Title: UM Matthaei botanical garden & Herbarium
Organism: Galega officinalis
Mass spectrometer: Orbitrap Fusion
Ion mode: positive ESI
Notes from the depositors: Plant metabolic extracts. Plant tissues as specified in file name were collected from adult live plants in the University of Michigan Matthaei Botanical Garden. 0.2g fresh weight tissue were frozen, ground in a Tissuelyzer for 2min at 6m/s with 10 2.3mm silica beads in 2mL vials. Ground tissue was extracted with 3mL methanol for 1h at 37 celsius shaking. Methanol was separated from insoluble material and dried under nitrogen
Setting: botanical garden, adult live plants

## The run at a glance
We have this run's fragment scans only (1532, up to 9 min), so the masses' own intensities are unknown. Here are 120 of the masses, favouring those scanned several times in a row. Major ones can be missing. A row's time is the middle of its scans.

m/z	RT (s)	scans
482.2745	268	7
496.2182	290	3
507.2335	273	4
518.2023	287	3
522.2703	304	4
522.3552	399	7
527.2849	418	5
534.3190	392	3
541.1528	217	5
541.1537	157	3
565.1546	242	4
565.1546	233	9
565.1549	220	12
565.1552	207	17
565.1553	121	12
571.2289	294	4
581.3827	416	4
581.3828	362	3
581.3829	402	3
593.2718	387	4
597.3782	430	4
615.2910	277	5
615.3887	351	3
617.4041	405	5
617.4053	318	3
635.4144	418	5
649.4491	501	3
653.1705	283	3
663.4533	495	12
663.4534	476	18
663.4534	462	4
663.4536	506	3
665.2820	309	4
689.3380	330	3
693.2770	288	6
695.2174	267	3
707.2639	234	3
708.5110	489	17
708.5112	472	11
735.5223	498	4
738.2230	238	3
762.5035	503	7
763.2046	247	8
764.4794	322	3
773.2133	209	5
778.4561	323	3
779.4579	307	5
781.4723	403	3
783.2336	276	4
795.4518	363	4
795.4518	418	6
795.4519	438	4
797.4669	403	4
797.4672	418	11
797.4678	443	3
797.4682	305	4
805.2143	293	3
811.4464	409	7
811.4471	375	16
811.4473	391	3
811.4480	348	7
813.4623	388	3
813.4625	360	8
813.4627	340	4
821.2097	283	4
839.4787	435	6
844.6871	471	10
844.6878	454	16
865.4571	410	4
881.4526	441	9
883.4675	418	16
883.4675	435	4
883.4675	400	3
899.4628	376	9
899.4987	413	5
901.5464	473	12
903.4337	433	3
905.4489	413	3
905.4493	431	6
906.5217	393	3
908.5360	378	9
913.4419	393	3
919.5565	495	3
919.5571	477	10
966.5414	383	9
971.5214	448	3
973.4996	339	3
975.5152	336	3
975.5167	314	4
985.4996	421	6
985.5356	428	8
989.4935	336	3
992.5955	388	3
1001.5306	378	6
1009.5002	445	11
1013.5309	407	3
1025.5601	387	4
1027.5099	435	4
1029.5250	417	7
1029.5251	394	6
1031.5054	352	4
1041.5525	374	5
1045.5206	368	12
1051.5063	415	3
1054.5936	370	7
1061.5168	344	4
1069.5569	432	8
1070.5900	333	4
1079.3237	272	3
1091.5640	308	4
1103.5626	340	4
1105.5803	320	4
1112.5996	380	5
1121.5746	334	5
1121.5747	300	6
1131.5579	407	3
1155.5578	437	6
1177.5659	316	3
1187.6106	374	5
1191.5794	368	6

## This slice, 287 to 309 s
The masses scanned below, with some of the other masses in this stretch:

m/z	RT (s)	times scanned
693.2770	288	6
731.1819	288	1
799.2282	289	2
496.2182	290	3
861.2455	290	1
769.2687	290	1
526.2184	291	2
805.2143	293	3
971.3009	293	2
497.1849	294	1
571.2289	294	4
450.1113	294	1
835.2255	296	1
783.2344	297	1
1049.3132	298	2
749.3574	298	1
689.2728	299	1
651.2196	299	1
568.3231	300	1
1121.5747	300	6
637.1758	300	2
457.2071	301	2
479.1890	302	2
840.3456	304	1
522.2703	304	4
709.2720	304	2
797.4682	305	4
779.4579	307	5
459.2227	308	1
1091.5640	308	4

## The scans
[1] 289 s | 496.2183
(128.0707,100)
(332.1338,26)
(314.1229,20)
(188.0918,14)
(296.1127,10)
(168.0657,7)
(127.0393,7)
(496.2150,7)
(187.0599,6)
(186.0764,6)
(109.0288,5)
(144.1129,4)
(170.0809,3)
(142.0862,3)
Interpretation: C24H34NO10+; most likely C24H33NO10 as [M+H]+. No structure assigned.
Fragment ions: 109.0288 = C6H5O2+ | 127.0393 = C6H7O3+ | 128.0707 = C6H10NO2+ | 168.0657 = C8H10NO3+ | 186.0764 = C8H12NO4+ | 187.0599 = C8H11O5+ | 188.0918 = C8H14NO4+ | 296.1127 = C14H18NO6+ | 314.1229 = C14H20NO7+ | 332.1338 = C14H22NO8+ | 496.2150 = precursor

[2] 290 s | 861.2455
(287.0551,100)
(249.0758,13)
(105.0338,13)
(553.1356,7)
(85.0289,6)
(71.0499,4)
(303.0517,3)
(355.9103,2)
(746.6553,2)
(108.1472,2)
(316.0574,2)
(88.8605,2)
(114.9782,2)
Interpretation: C40H45O21+; most likely C40H44O21 as [M+H]+. No structure assigned. Likely class: Flavonoids.
Chance of each structure for C40H44O21 [M+H]+: CC1OC(OC2C(Oc3c(-c4ccc(O)cc4)oc4cc(OC5OC(COC(=O)c6ccccc6)C(O)C(O)C5O)cc(O)c4c3=O)OC(CO)C(O)C2O)C(O)C(O)C1O (in silico) 0.07 | CC1OC(Oc2cc(O)c3c(=O)c(OC4OC(CO)C(O)C(O)C4OC4OC(COC(=O)c5ccccc5)C(O)C(O)C4O)c(-c4ccc(O)cc4)oc3c2)C(O)C(O)C1O (in silico) 0.07 | CC1OC(Oc2cc(O)c3c(=O)c(OC4OC(CO)C(O)C(O)C4O)c(-c4ccc(O)cc4)oc3c2)C(OC2OC(COC(=O)c3ccccc3)C(O)C(O)C2O)C(O)C1O 0.03 | CC1OC(OCC2OC(Oc3c(-c4ccc(O)cc4)oc4cc(OC5OC(COC(=O)c6ccccc6)C(O)C(O)C5O)cc(O)c4c3=O)C(O)C(O)C2O)C(O)C(O)C1O (in silico) 0.03 | not listed 0.80
Fragment ions: 71.0499 = C4H7O+ | 85.0289 = C4H5O2+ | 105.0338 = C7H5O+ | 249.0758 = C13H13O5+ | 287.0551 = C15H11O6+ | 553.1356 = C28H25O12+

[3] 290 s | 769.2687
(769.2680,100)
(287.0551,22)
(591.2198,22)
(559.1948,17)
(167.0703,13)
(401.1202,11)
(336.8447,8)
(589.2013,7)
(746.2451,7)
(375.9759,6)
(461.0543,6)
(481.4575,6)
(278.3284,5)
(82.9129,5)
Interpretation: C37H46NaO16+; most likely C37H46O16 as [M+Na]+. No structure assigned. This scan alone may not settle the call.
Chance of each structure for C37H46O16 [M+Na]+: COc1cc(C2OCC3C(c4cc(OC)c(OC(CO)C(O)c5ccc(OC6OC(CO)C(O)C(O)C6O)c(OC)c5)c(OC)c4)OCC23)ccc1O (in silico) 0.11 | COc1cc(C2OC(c3cc(OC)c(OC(CO)C(O)c4ccc(OC5OC(CO)C(O)C(O)C5O)c(OC)c4)c(OC)c3)C3COCC23)ccc1O 0.04 | not listed 0.85
Fragment ions: 167.0703 = C9H11O3+ | 287.0551 = C15H11O6+ | 401.1202 = C19H22NaO8+ | 461.0543 = C15H18NaO15+ | 559.1948 = C30H32NaO9+ | 591.2198 = C31H36NaO10+ | 769.2680 = precursor

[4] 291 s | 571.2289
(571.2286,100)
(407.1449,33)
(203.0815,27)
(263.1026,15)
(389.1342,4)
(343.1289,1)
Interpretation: Formula candidates: C29H35N2O10+, score 0.14.

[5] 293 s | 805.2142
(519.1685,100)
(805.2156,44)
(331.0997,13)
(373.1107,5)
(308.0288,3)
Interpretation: Tentatively CC(=O)OC1C(C)OC(OC2C(Oc3c(-c4ccc(O)cc4)oc4cc(O)cc(O)c4c3=O)OC(COC3OC(C)C(O)C(O)C3O)C(O)C2O)C(O)C1O or a related isomer (C35H42O20, [M+Na]+). Likely class: Flavonoids.
Fragment ions: 331.0997 = C12H20NaO9+ | 373.1107 = C14H22NaO10+ | 519.1685 = C20H32NaO14+ | 805.2156 = precursor

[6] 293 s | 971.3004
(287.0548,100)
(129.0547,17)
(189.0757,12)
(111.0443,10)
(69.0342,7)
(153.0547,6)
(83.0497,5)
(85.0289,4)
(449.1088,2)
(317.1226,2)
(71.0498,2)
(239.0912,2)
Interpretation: Ion formula C43H55O25+; adduct and structure open.
Fragment ions: 69.0342 = C4H5O+ | 83.0497 = C5H7O+ | 85.0289 = C4H5O2+ | 111.0443 = C6H7O2+ | 129.0547 = C6H9O3+ | 153.0547 = C8H9O3+ | 189.0757 = C8H13O5+ | 287.0548 = C15H11O6+

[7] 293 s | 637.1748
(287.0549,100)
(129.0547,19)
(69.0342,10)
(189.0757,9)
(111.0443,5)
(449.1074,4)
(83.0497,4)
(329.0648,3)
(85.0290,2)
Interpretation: C29H33O16+; most likely C29H32O16 as [M+H]+. No structure assigned. Likely class: Flavonoids.
Fragment ions: 69.0342 = C4H5O+ | 83.0497 = C5H7O+ | 111.0443 = C6H7O2+ | 129.0547 = C6H9O3+ | 189.0757 = C8H13O5+ | 287.0549 = C15H11O6+ | 449.1074 = C21H21O11+

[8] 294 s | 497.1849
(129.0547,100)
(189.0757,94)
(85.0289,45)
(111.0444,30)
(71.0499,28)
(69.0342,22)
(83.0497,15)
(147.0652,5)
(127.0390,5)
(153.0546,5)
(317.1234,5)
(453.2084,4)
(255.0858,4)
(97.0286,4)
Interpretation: Tentative composition C20H33O14+.
Fragment ions: 69.0342 = C4H5O+ | 71.0499 = C4H7O+ | 83.0497 = C5H7O+ | 85.0289 = C4H5O2+ | 111.0444 = C6H7O2+ | 127.0390 = C6H7O3+ | 129.0547 = C6H9O3+ | 147.0652 = C6H11O4+ | 153.0546 = C8H9O3+ | 189.0757 = C8H13O5+ | 255.0858 = C12H15O6+ | 317.1234 = C14H21O8+

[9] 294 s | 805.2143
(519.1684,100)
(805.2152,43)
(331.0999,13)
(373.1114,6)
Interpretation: Tentatively CC(=O)OC1C(C)OC(OC2C(Oc3c(-c4ccc(O)cc4)oc4cc(O)cc(O)c4c3=O)OC(COC3OC(C)C(O)C(O)C3O)C(O)C2O)C(O)C1O or a related isomer (C35H42O20, [M+Na]+).
Fragment ions: 331.0999 = C12H20NaO9+ | 373.1114 = C14H22NaO10+ | 519.1684 = C20H32NaO14+ | 805.2152 = precursor

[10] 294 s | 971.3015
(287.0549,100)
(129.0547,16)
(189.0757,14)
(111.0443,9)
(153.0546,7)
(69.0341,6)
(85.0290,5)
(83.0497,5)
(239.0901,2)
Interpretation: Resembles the [M+H]+ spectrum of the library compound (CC(=O)OC1C(C)OC(OC2C(Oc3c(-c4ccc(O)cc4)oc4cc(OC5OC(CO)C(O)C(O)C5O)cc(O)c4c3=O)OC(COC3OC(C)C(O)C(O)C3O)C(O)C2O)C(O)C1O, m/z 945.2870); the precursor differs by +C2H2. Likely C43H54O25, observed as [M+H]+. The scaffold is a hypothesis.
Fragment ions: 69.0341 = C4H5O+ | 83.0497 = C5H7O+ | 85.0290 = C4H5O2+ | 111.0443 = C6H7O2+ | 129.0547 = C6H9O3+ | 153.0546 = C8H9O3+ | 189.0757 = C8H13O5+ | 287.0549 = C15H11O6+

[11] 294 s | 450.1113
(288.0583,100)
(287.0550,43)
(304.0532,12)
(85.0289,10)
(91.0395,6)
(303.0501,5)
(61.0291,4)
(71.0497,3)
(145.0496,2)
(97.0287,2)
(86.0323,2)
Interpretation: Losses from the precursor: C6H10O4 to 304.0532, C6H10O5 to 288.0583. Low-mass fragments fit 91.0395 C3H7O3+, 85.0289 C4H5O2+.

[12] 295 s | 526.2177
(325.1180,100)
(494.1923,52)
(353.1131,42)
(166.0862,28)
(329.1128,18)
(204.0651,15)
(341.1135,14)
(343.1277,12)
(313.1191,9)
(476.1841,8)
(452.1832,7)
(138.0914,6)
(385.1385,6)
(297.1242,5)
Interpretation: Tentative composition C27H32N3O8+.
Fragment ions: 138.0914 = C8H12NO+ | 166.0862 = C9H12NO2+ | 204.0651 = C11H10NO3+ | 297.1242 = C17H17N2O3+ | 313.1191 = C17H17N2O4+ | 325.1180 = C18H17N2O4+ | 329.1128 = C17H17N2O5+ | 341.1135 = C18H17N2O5+ | 343.1277 = C15H21NO8+• | 353.1131 = C19H17N2O5+ | 385.1385 = C20H21N2O6+ | 452.1832 = C24H26N3O6+ loss of C3H6O2 | 476.1841 = C26H26N3O6+ | 494.1923 = C26H28N3O7+ loss of CH4O

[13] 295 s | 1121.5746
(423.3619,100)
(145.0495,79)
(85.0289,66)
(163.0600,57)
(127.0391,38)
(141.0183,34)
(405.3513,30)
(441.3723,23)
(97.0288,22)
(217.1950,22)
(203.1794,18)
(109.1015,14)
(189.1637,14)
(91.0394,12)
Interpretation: C54H89O24+; most likely C54H88O24 as [M+H]+. No structure assigned. Likely class: Prenol lipids.
Fragment ions: 85.0289 = C4H5O2+ | 91.0394 = C3H7O3+ | 97.0288 = C5H5O2+ | 109.1015 = C8H13+ | 127.0391 = C6H7O3+ | 141.0183 = C6H5O4+ | 145.0495 = C6H9O4+ | 163.0600 = C6H11O5+ | 189.1637 = C14H21+ | 203.1794 = C15H23+ | 217.1950 = C16H25+ | 405.3513 = C30H45+ | 423.3619 = C30H47O+ | 441.3723 = C30H49O2+

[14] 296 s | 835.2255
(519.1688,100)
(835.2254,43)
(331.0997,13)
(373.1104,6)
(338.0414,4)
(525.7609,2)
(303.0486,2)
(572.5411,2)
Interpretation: C36H44NaO21+; most likely C36H44O21 as [M+Na]+. No structure assigned. Likely class: Flavonoids.
Chance of each structure for C36H44O21 [M+Na]+: COc1cc(O)c2c(=O)c(OC3OC(COC4OC(C)C(OC(C)=O)C(OC5OC(C)C(O)C(O)C5O)C4O)C(O)C(O)C3O)c(-c3ccc(O)c(O)c3)oc2c1 0.20 | not listed 0.80
Fragment ions: 331.0997 = C12H20NaO9+ | 373.1104 = C14H22NaO10+ | 519.1688 = C20H32NaO14+ | 835.2254 = precursor

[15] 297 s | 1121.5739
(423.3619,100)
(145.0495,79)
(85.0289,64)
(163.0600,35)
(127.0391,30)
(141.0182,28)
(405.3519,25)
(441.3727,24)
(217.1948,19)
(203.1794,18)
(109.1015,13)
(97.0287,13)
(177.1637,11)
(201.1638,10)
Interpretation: C54H89O24+; most likely C54H88O24 as [M+H]+. No structure assigned. Likely class: Prenol lipids.
Fragment ions: 85.0289 = C4H5O2+ | 97.0287 = C5H5O2+ | 109.1015 = C8H13+ | 127.0391 = C6H7O3+ | 141.0182 = C6H5O4+ | 145.0495 = C6H9O4+ | 163.0600 = C6H11O5+ | 177.1637 = C13H21+ | 201.1638 = C15H21+ | 203.1794 = C15H23+ | 217.1948 = C16H25+ | 405.3519 = C30H45+ | 423.3619 = C30H47O+ | 441.3727 = C30H49O2+

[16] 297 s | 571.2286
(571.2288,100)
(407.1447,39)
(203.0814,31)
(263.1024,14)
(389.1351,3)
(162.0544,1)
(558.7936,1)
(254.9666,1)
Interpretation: Formula candidates: C29H35N2O10+, score 0.35.

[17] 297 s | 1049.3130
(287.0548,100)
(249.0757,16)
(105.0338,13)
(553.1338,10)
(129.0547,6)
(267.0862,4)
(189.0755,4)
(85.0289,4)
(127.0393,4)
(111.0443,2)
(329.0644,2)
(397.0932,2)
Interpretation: C48H57O26+; most likely C48H56O26 as [M+H]+. No structure assigned. Likely class: Flavonoids.
Fragment ions: 105.0338 = C7H5O+ | 129.0547 = C6H9O3+ | 189.0755 = C8H13O5+ | 249.0757 = C13H13O5+ | 267.0862 = C13H15O6+ | 287.0548 = C15H11O6+

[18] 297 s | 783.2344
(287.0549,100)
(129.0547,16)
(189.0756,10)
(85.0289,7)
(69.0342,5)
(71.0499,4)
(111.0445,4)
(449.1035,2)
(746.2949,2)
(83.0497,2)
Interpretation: Appears at about the same time as scan 5, and together they fit one molecule, C35H42O20, as [M+Na]+ there and [M+H]+ here. Without that clue: Tentatively CC(=O)OC1C(C)OC(OCC2OC(Oc3c(-c4ccc(O)cc4)oc4cc(O)cc(O)c4c3=O)C(O)C(O)C2O)C(O)C1OC1OC(C)C(O)C(O)C1O or a related isomer (C35H42O20, [M+H]+). Likely class: Flavonoids.
Fragment ions: 69.0342 = C4H5O+ | 85.0289 = C4H5O2+ | 129.0547 = C6H9O3+ | 189.0756 = C8H13O5+ | 287.0549 = C15H11O6+

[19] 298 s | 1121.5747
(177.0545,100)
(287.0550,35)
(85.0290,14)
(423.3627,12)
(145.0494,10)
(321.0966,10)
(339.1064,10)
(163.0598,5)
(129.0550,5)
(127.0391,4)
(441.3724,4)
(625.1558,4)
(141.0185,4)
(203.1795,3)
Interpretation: C54H89O24+; most likely C54H88O24 as [M+H]+. No structure assigned. Likely class: Prenol lipids.
Chance of each structure for C54H88O24 [M+H]+: Camellioside D, CC1(C)CCC2(CO)C(O)CC3(C)C(=CCC4C5(C)CCC(OC6OC(C(=O)O)C(O)C(OC7OC(CO)C(O)C(O)C7OC7OC(CO)C(O)C(O)C7O)C6OC6OC(CO)C(O)C(O)C6O)C(C)(C)C5CCC43C)C2C1 0.09 | Araliasaponin VI, CC1(C)CCC2(C(=O)OC3OC(CO)C(O)C(O)C3O)C(O)CC3(C)C(=CCC4C5(C)CCC(OC6OC(CO)C(O)C(OC7OC(CO)C(O)C(O)C7O)C6OC6OC(CO)C(O)C(O)C6O)C(C)(C)C5CCC43C)C2C1 0.06 | CC1(C)CCC2(C(=O)OC3OC(CO)C(O)C(O)C3O)CCC3(C)C(=CCC4C5(C)CCC(OC6OC(CO)C(O)C(OC7OC(CO)C(O)C(O)C7O)C6OC6OC(CO)C(O)C(O)C6O)C(C)(CO)C5CCC43C)C2C1 0.03 | not listed 0.82
Fragment ions: 85.0290 = C4H5O2+ | 129.0550 = C6H9O3+ | 145.0494 = C6H9O4+ | 163.0598 = C6H11O5+ | 177.0545 = C10H9O3+ | 287.0550 = C15H11O6+ | 321.0966 = C16H17O7+ | 423.3627 = C30H47O+

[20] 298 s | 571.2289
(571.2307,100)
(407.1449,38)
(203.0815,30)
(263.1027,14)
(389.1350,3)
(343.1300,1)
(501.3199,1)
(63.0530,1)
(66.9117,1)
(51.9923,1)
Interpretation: Formula candidates: C29H35N2O10+, score 0.13.

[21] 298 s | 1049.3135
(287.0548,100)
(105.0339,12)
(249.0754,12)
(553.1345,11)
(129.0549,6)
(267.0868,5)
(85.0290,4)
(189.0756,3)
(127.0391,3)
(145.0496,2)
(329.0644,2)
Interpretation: C48H57O26+; most likely C48H56O26 as [M+H]+. No structure assigned. Likely class: Flavonoids.
Fragment ions: 85.0290 = C4H5O2+ | 105.0339 = C7H5O+ | 129.0549 = C6H9O3+ | 249.0754 = C13H13O5+ | 267.0868 = C13H15O6+ | 287.0548 = C15H11O6+

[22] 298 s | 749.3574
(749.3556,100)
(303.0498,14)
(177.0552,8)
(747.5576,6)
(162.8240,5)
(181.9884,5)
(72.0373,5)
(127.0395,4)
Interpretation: Tentative composition C33H58NaO17+. This ion alone may not settle the call.
Fragment ions: 127.0395 = C6H7O3+ | 177.0552 = C10H9O3+ | 303.0498 = C15H11O7+ | 749.3556 = precursor

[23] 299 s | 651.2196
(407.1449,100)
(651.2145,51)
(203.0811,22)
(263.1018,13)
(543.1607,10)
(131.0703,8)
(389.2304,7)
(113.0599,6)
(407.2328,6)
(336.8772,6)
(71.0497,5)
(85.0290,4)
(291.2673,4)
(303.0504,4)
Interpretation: Low-mass fragments fit 131.0703 C6H11O3+, 113.0599 C6H9O2+.

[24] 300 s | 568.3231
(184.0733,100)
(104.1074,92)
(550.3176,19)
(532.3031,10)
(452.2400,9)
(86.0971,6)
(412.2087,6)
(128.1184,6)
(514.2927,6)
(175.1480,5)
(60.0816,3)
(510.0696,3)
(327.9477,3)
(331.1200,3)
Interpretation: A weak lead: PC 18:1;O2, C26H50NO10P, [M+H]+.
Fragment ions: 86.0971 = C5H12N+ | 104.1074 = C5H14NO+ | 175.1480 = C13H19+ | 184.0733 = C5H15NO4P+ | 412.2087 = C17H35NO8P+ | 452.2400 = C20H39NO8P+ | 514.2927 = C26H45NO7P+ loss of 3 H2O | 532.3031 = C26H47NO8P+ loss of 2 H2O

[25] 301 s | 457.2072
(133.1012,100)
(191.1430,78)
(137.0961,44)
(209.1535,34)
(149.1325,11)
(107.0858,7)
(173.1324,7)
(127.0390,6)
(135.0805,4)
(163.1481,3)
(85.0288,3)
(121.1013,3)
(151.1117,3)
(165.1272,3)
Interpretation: Ion formula C22H33O10+; adduct and structure open.
Fragment ions: 107.0858 = C8H11+ | 127.0390 = C6H7O3+ | 133.1012 = C10H13+ | 135.0805 = C9H11O+ | 137.0961 = C9H13O+ | 173.1324 = C13H17+ | 191.1430 = C13H19O+ | 209.1535 = C13H21O2+

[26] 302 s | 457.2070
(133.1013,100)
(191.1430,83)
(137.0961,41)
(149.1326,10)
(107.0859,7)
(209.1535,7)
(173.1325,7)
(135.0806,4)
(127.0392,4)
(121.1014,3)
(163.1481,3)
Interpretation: Ion formula C22H33O10+; adduct and structure open. Likely class: Fatty Acyls.
Fragment ions: 107.0859 = C8H11+ | 127.0392 = C6H7O3+ | 133.1013 = C10H13+ | 135.0806 = C9H11O+ | 137.0961 = C9H13O+ | 173.1325 = C13H17+ | 191.1430 = C13H19O+ | 209.1535 = C13H21O2+

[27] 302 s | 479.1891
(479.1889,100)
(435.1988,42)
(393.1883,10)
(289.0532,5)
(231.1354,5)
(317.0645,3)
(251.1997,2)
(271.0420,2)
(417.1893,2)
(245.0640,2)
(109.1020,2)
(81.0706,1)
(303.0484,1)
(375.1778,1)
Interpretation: C22H32NaO10+; most likely C22H32O10 as [M+Na]+. No structure assigned.
Chance of each structure for C22H32O10 [M+Na]+: CC1=CC(=O)CC(C)(C)C1C=CC(C)OC1OC(COC(=O)CC(=O)O)C(O)C(O)C1O (in silico) 0.16 | not listed 0.84
Fragment ions: 231.1354 = C13H20NaO2+ | 271.0420 = C9H12NaO8+ | 289.0532 = C9H14NaO9+ | 317.0645 = C14H14NaO7+ | 393.1883 = C19H30NaO7+ loss of C3H2O3 | 417.1893 = C21H30NaO7+ loss of CH2O3 | 435.1988 = C21H32NaO8+ loss of CO2 | 479.1889 = precursor

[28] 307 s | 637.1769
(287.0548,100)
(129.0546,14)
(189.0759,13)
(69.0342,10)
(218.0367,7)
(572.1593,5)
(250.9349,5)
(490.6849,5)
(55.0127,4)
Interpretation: C29H33O16+; most likely C29H32O16 as [M+H]+. No structure assigned.
Fragment ions: 69.0342 = C4H5O+ | 129.0546 = C6H9O3+ | 189.0759 = C8H13O5+ | 287.0548 = C15H11O6+

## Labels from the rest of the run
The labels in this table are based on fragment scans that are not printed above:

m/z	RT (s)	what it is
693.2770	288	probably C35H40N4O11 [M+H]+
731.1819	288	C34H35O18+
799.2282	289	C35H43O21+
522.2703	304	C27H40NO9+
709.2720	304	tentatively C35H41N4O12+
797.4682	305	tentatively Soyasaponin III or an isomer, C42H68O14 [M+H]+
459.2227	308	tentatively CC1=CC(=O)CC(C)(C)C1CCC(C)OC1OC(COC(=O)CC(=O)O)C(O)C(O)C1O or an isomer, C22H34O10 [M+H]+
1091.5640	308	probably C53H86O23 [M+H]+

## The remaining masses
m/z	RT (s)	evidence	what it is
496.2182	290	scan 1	probably C24H33NO10 [M+H]+
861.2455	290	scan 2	probably C40H44O21 [M+H]+
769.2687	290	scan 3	probably C37H46O16 [M+Na]+
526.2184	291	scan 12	tentatively C27H32N3O8+
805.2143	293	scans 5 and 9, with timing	tentatively CC(=O)OC1C(C)OC(OC2C(Oc3c(-c4ccc(O)cc4)oc4cc(O)cc(O)c4c3=O)OC(COC3OC(C)C(O)C(O)C3O)C(O)C2O)C(O)C1O or an isomer, C35H42O20 [M+Na]+, though it may just be [M+Na]+ of the molecule that gives 783.2344 (C35H42O20)
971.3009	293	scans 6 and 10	probably C43H54O25 [M+H]+
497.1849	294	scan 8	tentatively C20H33O14+
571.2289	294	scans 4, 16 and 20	unknown
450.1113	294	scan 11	unknown
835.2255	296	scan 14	probably C36H44O21 [M+Na]+
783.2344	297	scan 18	tentatively CC(=O)OC1C(C)OC(OCC2OC(Oc3c(-c4ccc(O)cc4)oc4cc(O)cc(O)c4c3=O)C(O)C(O)C2O)C(O)C1OC1OC(C)C(O)C(O)C1O or an isomer, C35H42O20 [M+H]+
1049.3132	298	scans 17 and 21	probably C48H56O26 [M+H]+
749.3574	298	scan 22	tentatively C33H58NaO17+
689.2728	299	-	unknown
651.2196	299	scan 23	unknown
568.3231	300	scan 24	tentatively PC 18:1;O2, C26H50NO10P [M+H]+
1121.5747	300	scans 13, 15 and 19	probably C54H88O24 [M+H]+
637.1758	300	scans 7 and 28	probably C29H32O16 [M+H]+
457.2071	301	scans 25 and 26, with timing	probably [M+H]+ of the molecule that gives 479.1890 (C22H32O10)
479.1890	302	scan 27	probably C22H32O10 [M+Na]+
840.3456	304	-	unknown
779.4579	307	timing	probably [M+H-H2O]+ of the molecule that gives 797.4682 (tentatively Soyasaponin III or an isomer)

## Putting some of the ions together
- At 302 s, 2 masses probably come from one molecule, C22H32O10: 479.1890 [M+Na]+ and 457.2071 [M+H]+.
- At 305 s, 2 masses probably come from one molecule, tentatively Soyasaponin III or an isomer (C42H68O14): 797.4682 [M+H]+ and 779.4579 [M+H-H2O]+.